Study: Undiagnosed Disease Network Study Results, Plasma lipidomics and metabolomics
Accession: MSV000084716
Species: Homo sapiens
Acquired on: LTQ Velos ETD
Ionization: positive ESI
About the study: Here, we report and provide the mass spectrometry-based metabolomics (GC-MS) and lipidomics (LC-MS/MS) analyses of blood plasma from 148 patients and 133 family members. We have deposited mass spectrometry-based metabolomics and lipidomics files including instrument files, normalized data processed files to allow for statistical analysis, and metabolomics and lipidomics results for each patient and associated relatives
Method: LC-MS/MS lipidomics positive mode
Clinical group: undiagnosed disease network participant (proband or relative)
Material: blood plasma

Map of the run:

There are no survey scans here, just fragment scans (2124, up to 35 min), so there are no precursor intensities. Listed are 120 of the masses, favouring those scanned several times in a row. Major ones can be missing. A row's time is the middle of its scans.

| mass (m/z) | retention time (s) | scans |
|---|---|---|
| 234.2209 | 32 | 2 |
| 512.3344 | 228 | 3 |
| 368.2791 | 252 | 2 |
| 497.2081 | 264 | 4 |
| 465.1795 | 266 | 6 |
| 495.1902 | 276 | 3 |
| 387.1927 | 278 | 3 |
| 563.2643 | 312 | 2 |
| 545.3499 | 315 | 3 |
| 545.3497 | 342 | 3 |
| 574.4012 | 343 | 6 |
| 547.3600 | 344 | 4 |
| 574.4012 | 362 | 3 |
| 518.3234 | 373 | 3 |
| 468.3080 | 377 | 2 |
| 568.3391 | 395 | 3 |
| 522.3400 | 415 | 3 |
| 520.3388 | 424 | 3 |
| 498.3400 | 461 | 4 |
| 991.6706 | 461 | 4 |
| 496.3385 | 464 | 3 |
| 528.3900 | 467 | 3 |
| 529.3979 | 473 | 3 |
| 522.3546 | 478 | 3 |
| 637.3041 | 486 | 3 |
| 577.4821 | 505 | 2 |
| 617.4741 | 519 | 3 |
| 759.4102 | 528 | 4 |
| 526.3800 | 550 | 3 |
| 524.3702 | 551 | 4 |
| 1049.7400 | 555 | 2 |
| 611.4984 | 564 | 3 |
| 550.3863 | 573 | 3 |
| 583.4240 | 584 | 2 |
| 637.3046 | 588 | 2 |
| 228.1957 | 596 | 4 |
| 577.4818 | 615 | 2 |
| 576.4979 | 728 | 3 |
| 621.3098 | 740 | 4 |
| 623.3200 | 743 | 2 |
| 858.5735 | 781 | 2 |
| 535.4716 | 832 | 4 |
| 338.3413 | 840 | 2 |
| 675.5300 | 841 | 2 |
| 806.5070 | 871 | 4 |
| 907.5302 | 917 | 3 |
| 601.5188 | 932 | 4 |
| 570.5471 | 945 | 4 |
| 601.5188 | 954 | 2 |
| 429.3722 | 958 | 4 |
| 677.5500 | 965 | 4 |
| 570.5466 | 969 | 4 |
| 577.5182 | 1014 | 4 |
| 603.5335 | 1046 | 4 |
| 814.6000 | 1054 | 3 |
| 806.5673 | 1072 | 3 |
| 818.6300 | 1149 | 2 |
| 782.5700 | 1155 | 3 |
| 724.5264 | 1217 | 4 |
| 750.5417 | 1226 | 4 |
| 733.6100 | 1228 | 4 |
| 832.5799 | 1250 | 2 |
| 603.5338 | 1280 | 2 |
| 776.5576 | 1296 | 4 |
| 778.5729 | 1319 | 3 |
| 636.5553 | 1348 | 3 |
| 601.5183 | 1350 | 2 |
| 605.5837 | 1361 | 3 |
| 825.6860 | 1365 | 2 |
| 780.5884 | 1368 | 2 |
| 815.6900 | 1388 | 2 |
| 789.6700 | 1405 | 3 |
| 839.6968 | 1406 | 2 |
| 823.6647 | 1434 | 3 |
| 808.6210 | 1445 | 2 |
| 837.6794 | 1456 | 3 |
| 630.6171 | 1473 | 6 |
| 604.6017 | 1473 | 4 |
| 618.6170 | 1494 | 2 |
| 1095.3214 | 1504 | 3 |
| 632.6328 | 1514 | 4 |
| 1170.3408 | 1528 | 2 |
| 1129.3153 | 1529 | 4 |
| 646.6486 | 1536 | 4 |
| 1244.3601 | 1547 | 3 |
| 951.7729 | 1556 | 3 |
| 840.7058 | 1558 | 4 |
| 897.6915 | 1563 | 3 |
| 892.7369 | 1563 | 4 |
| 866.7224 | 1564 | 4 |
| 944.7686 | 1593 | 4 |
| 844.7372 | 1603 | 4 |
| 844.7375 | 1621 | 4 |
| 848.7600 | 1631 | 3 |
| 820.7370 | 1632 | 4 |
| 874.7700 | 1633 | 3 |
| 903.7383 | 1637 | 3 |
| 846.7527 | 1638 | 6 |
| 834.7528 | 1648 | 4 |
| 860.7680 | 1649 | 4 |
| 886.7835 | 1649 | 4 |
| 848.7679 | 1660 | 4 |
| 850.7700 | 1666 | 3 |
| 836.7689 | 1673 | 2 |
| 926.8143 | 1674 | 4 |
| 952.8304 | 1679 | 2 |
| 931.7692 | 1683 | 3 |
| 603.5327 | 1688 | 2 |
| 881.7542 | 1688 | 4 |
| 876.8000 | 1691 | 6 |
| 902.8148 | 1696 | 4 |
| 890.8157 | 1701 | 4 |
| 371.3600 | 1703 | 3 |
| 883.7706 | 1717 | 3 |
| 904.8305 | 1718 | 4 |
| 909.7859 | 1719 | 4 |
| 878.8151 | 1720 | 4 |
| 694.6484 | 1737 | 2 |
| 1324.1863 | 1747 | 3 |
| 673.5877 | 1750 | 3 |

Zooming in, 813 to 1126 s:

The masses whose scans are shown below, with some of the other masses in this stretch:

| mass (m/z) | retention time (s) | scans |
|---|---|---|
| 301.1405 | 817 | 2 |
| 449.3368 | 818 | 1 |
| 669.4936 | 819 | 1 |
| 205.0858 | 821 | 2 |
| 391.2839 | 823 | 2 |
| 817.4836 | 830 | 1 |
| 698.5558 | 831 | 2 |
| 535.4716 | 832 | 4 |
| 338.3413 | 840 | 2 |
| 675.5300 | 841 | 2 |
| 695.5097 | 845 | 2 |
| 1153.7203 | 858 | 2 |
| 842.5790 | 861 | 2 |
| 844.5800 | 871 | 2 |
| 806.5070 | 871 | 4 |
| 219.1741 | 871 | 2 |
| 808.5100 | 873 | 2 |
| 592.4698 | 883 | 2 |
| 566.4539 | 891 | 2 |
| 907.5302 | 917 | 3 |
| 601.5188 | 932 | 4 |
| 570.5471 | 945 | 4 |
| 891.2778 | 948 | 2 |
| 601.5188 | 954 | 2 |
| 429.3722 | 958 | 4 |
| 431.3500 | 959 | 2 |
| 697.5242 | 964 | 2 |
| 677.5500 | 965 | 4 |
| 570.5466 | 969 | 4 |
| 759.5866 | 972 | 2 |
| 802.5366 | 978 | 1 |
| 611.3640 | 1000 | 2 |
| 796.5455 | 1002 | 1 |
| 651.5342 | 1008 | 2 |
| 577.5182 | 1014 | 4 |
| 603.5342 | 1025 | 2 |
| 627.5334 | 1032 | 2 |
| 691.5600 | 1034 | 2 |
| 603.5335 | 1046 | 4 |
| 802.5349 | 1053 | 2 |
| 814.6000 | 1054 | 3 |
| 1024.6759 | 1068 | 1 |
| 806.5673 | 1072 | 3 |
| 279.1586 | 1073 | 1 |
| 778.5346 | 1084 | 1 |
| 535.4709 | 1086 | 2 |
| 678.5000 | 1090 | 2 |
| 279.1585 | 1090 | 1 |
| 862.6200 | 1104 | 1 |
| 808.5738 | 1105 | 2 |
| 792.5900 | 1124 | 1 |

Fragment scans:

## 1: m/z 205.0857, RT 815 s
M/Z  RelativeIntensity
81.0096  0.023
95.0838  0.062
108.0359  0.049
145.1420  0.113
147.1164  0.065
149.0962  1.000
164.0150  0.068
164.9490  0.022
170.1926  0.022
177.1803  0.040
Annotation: Best ion formula, uncertain: C12H13O3+. Estimated probability 0.78.
Assigned peaks: 149.0962 C10H13O+ loss of C2O2
Candidates for C12H12O3 [M+H]+, with the chance of each: 4-ethyl-7-methoxycoumarin, CCc1cc(=O)oc2cc(OC)ccc12 (38%); none of these (62%)

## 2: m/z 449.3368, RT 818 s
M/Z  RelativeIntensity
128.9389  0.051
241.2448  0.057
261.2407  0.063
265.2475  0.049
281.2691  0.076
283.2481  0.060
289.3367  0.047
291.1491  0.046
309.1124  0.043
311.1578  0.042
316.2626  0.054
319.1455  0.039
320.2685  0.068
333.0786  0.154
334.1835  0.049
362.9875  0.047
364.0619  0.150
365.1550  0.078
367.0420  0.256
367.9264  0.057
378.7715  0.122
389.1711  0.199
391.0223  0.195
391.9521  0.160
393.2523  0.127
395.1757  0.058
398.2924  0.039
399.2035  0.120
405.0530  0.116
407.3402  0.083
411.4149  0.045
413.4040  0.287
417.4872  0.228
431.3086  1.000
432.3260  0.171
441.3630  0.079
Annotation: Best ion formula, uncertain: C26H45N2O4+. This scan alone may not settle the call. Some main peaks are unassigned, so the spectrum may be mixed.

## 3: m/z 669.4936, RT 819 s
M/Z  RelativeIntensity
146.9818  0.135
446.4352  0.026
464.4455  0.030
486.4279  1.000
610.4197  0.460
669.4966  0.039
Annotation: Tentatively the lipid SM 30:1;O2 (C35H71N2O6P, [M+Na]+). Estimated probability 0.54.
Assigned peaks: 669.4966 C35H71N2NaO6P+ (precursor); 610.4197 C32H62NNaO6P+ loss of C3H9N; 486.4279 C30H57NNaO2+ loss of C5H14NO4P; 146.9818 C2H5NaO4P+

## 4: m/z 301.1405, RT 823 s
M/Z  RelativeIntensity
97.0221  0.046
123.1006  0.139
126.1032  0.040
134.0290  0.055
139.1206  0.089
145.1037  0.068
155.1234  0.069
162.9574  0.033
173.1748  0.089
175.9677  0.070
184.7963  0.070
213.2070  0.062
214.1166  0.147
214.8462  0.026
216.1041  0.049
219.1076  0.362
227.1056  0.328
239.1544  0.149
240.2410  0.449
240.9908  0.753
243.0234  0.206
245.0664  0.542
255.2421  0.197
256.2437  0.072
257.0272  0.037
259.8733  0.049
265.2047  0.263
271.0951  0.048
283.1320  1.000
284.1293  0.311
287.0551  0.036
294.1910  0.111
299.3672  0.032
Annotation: Best ion formula, uncertain: C16H22NaO4+. This scan alone may not settle the call. Some main peaks are unassigned, so the spectrum may be mixed.

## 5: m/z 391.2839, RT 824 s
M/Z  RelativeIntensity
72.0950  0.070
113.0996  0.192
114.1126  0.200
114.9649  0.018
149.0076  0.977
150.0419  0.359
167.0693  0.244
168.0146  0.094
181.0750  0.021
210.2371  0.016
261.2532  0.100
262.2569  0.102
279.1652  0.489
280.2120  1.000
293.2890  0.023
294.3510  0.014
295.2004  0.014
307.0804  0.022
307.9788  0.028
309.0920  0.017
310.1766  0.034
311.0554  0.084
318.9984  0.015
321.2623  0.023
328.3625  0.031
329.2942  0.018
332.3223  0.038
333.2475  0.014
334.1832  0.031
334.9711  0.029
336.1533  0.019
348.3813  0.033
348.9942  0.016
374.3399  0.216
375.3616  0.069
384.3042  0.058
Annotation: Best ion formula, uncertain: C24H39O4+. Some main peaks are unassigned, so the spectrum may be mixed.

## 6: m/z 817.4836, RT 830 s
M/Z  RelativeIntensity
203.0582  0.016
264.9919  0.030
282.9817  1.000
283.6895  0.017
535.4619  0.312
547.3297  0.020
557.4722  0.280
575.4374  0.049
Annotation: Best ion formula, uncertain: C40H75NaO13P+. This scan alone may not settle the call. Estimated probability 0.70.
Assigned peaks: 282.9817 C5H9NaO10P+

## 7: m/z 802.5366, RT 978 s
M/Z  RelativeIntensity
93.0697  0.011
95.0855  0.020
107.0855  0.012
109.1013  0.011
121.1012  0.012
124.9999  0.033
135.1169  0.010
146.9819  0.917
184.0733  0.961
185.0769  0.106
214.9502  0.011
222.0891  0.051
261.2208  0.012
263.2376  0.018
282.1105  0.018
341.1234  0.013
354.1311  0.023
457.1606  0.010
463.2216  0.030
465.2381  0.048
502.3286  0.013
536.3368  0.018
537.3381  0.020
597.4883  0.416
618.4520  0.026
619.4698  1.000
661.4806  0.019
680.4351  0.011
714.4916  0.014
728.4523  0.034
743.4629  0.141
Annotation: The ion is C44H78NNaO8P+. Estimated probability 0.99. Class: Glycerophospholipids.
Assigned peaks: 743.4629 C41H69NaO8P+ loss of C3H9N; 597.4883 C39H65O4+; 146.9819 C2H5NaO4P+

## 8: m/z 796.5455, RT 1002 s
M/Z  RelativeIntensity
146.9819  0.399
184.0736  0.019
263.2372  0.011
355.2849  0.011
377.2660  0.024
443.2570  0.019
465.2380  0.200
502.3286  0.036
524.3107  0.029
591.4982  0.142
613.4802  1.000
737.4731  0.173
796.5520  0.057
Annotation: Lipid PC 34:2;O (C42H80NO9P, [M+Na]+); chains and positions are not fixed. Estimated probability 0.90.
Assigned peaks: 796.5520 C42H80NNaO9P+ (precursor); 737.4731 C39H71NaO9P+ loss of C3H9N; 465.2380 C23H39NaO6P+; 146.9819 C2H5NaO4P+

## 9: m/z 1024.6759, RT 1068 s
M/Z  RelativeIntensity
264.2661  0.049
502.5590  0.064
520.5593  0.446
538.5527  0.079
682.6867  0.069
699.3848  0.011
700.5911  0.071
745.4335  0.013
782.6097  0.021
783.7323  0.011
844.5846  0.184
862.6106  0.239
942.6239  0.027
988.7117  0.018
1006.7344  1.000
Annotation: Best ion formula, uncertain: C52H98NO18+. This scan alone may not settle the call. Some main peaks are unassigned, so the spectrum may be mixed.

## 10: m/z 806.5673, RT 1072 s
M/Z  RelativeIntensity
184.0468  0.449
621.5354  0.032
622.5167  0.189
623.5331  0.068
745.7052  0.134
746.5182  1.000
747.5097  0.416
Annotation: Best ion formula, uncertain: C46H81NO8P+. This scan alone may not settle the call.

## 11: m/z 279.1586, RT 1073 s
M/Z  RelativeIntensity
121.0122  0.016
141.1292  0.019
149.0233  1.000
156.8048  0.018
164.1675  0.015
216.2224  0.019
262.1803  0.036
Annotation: Likely formula C16H22O4 ([M+H]+, ion C16H23O4+). Estimated probability 0.88. Class: Benzene and substituted derivatives.
Assigned peaks: 149.0233 C8H5O3+ loss of C8H18O
Candidates for C16H22O4 [M+H]+, with the chance of each: Diisobutyl phthalate, CC(C)COC(=O)c1ccccc1C(=O)OCC(C)C (29%); Dibutyl phthalate, CCCCOC(=O)c1ccccc1C(=O)OCCCC (6%); Octyl hydrogen phthalate, CCCCCCCCOC(=O)c1ccccc1C(=O)O (5%); none of these (60%)

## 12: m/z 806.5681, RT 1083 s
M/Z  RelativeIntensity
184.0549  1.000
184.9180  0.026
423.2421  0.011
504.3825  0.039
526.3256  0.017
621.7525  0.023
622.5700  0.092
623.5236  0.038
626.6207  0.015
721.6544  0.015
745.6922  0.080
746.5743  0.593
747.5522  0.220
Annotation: Best ion formula, uncertain: C46H81NO8P+. Some main peaks are unassigned, so the spectrum may be mixed.

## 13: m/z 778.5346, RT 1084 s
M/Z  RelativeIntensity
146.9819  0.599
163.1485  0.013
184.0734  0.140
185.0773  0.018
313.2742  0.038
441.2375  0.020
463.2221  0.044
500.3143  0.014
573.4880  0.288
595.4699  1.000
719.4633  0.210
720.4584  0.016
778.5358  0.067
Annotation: Best ion formula, uncertain: C42H78NNaO8P+. Estimated probability 0.51. Class: Glycerophospholipids.
Assigned peaks: 778.5358 C42H78NNaO8P+ (precursor); 719.4633 C39H69NaO8P+ loss of C3H9N; 573.4880 C37H65O4+; 463.2221 C23H37NaO6P+; 146.9819 C2H5NaO4P+

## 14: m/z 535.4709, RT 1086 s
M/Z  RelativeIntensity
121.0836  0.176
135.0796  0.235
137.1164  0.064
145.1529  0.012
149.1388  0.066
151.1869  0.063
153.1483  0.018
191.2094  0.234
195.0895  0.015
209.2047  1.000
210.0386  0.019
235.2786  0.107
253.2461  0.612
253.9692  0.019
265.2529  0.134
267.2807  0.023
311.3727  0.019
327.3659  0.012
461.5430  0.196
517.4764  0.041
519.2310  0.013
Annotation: The ion is C34H63O4+. This scan alone may not settle the call.

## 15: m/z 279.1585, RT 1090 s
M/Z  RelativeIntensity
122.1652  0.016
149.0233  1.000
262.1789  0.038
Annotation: Likely formula C16H22O4 ([M+H]+, ion C16H23O4+). Estimated probability 0.77. Class: Benzene and substituted derivatives.
Assigned peaks: 149.0233 C8H5O3+ loss of C8H18O
Candidates for C16H22O4 [M+H]+, with the chance of each: Dibutyl phthalate, CCCCOC(=O)c1ccccc1C(=O)OCCCC (27%); Diisobutyl phthalate, CC(C)COC(=O)c1ccccc1C(=O)OCC(C)C (6%); Octyl hydrogen phthalate, CCCCCCCCOC(=O)c1ccccc1C(=O)O (5%); none of these (62%)

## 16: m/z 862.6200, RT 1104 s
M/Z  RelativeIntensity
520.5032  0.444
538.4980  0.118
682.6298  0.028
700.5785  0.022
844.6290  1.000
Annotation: Best ion formula, uncertain: C46H88NO13+. This scan alone may not settle the call. Some main peaks are unassigned, so the spectrum may be mixed.

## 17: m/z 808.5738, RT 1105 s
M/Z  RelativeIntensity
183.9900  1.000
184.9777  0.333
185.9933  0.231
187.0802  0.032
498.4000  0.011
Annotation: Best ion formula, uncertain: C46H81NO8P+. What was isolated is the M+2 isotope of that ion.

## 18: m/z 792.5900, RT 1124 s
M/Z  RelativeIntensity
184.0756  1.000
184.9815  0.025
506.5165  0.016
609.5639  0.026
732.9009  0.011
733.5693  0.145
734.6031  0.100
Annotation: Probably PC O-38:6, C46H82NO7P, as [M+H]+. Estimated probability 0.81.
Assigned peaks: 184.0756 C12H10NO+

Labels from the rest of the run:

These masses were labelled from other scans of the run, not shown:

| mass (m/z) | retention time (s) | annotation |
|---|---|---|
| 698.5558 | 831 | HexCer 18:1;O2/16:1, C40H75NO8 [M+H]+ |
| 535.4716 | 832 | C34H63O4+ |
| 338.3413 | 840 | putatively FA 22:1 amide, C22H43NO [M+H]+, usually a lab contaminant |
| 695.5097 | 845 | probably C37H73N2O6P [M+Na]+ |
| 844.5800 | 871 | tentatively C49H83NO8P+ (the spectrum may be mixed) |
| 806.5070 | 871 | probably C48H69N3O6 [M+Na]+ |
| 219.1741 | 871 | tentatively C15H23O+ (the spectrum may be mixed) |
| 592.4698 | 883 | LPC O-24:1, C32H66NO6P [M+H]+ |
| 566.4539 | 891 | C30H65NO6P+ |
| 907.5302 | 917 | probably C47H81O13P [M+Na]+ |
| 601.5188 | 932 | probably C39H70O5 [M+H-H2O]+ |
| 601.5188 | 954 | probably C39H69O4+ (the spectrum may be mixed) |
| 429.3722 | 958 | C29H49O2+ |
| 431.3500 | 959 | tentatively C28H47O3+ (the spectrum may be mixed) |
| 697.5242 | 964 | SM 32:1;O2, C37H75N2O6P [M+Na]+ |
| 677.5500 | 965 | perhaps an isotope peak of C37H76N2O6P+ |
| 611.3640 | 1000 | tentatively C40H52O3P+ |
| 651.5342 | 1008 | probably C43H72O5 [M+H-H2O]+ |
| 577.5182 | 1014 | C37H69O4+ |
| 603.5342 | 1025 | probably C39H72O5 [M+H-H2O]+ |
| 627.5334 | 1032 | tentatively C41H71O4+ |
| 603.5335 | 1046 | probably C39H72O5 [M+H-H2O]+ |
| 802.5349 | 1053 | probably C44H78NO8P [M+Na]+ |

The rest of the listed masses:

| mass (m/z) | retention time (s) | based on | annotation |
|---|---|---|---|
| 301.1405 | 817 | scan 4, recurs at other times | tentatively C16H22NaO4+ (the spectrum may be mixed) (perhaps background, or a peak's tail) |
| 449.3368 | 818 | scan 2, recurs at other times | tentatively C26H45N2O4+ (the spectrum may be mixed) (perhaps background, or a peak's tail) |
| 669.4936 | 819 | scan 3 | tentatively SM 30:1;O2, C35H71N2O6P [M+Na]+ |
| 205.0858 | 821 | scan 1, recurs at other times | tentatively C12H13O3+ (perhaps background, or a peak's tail) |
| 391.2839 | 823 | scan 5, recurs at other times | tentatively C24H39O4+ (the spectrum may be mixed) (perhaps background, or a peak's tail) |
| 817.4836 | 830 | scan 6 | tentatively C40H75NaO13P+ |
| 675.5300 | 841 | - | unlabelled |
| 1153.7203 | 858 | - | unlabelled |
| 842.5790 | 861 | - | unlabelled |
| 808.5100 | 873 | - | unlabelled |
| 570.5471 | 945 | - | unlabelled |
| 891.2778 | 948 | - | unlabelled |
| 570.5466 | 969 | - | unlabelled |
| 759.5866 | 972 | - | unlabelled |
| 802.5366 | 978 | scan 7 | C44H78NNaO8P+ |
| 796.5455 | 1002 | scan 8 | PC 34:2;O, C42H80NO9P [M+Na]+ |
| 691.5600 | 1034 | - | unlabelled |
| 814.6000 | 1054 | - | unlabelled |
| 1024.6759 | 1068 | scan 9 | tentatively C52H98NO18+ (the spectrum may be mixed) |
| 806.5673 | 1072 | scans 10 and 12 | tentatively C46H81NO8P+ |
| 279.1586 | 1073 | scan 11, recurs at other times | probably C16H22O4 [M+H]+ (perhaps background, or a peak's tail) |
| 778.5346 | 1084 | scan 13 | tentatively C42H78NNaO8P+ |
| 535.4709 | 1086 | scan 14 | probably C34H63O4+ |
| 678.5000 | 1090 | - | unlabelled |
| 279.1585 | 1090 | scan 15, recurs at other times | probably C16H22O4 [M+H]+ (perhaps background, or a peak's tail) |
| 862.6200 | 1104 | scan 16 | tentatively C46H88NO13+ (the spectrum may be mixed) |
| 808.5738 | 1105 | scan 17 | perhaps an isotope peak of C46H81NO8P+ |
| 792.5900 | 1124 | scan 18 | likely PC O-38:6, C46H82NO7P [M+H]+ |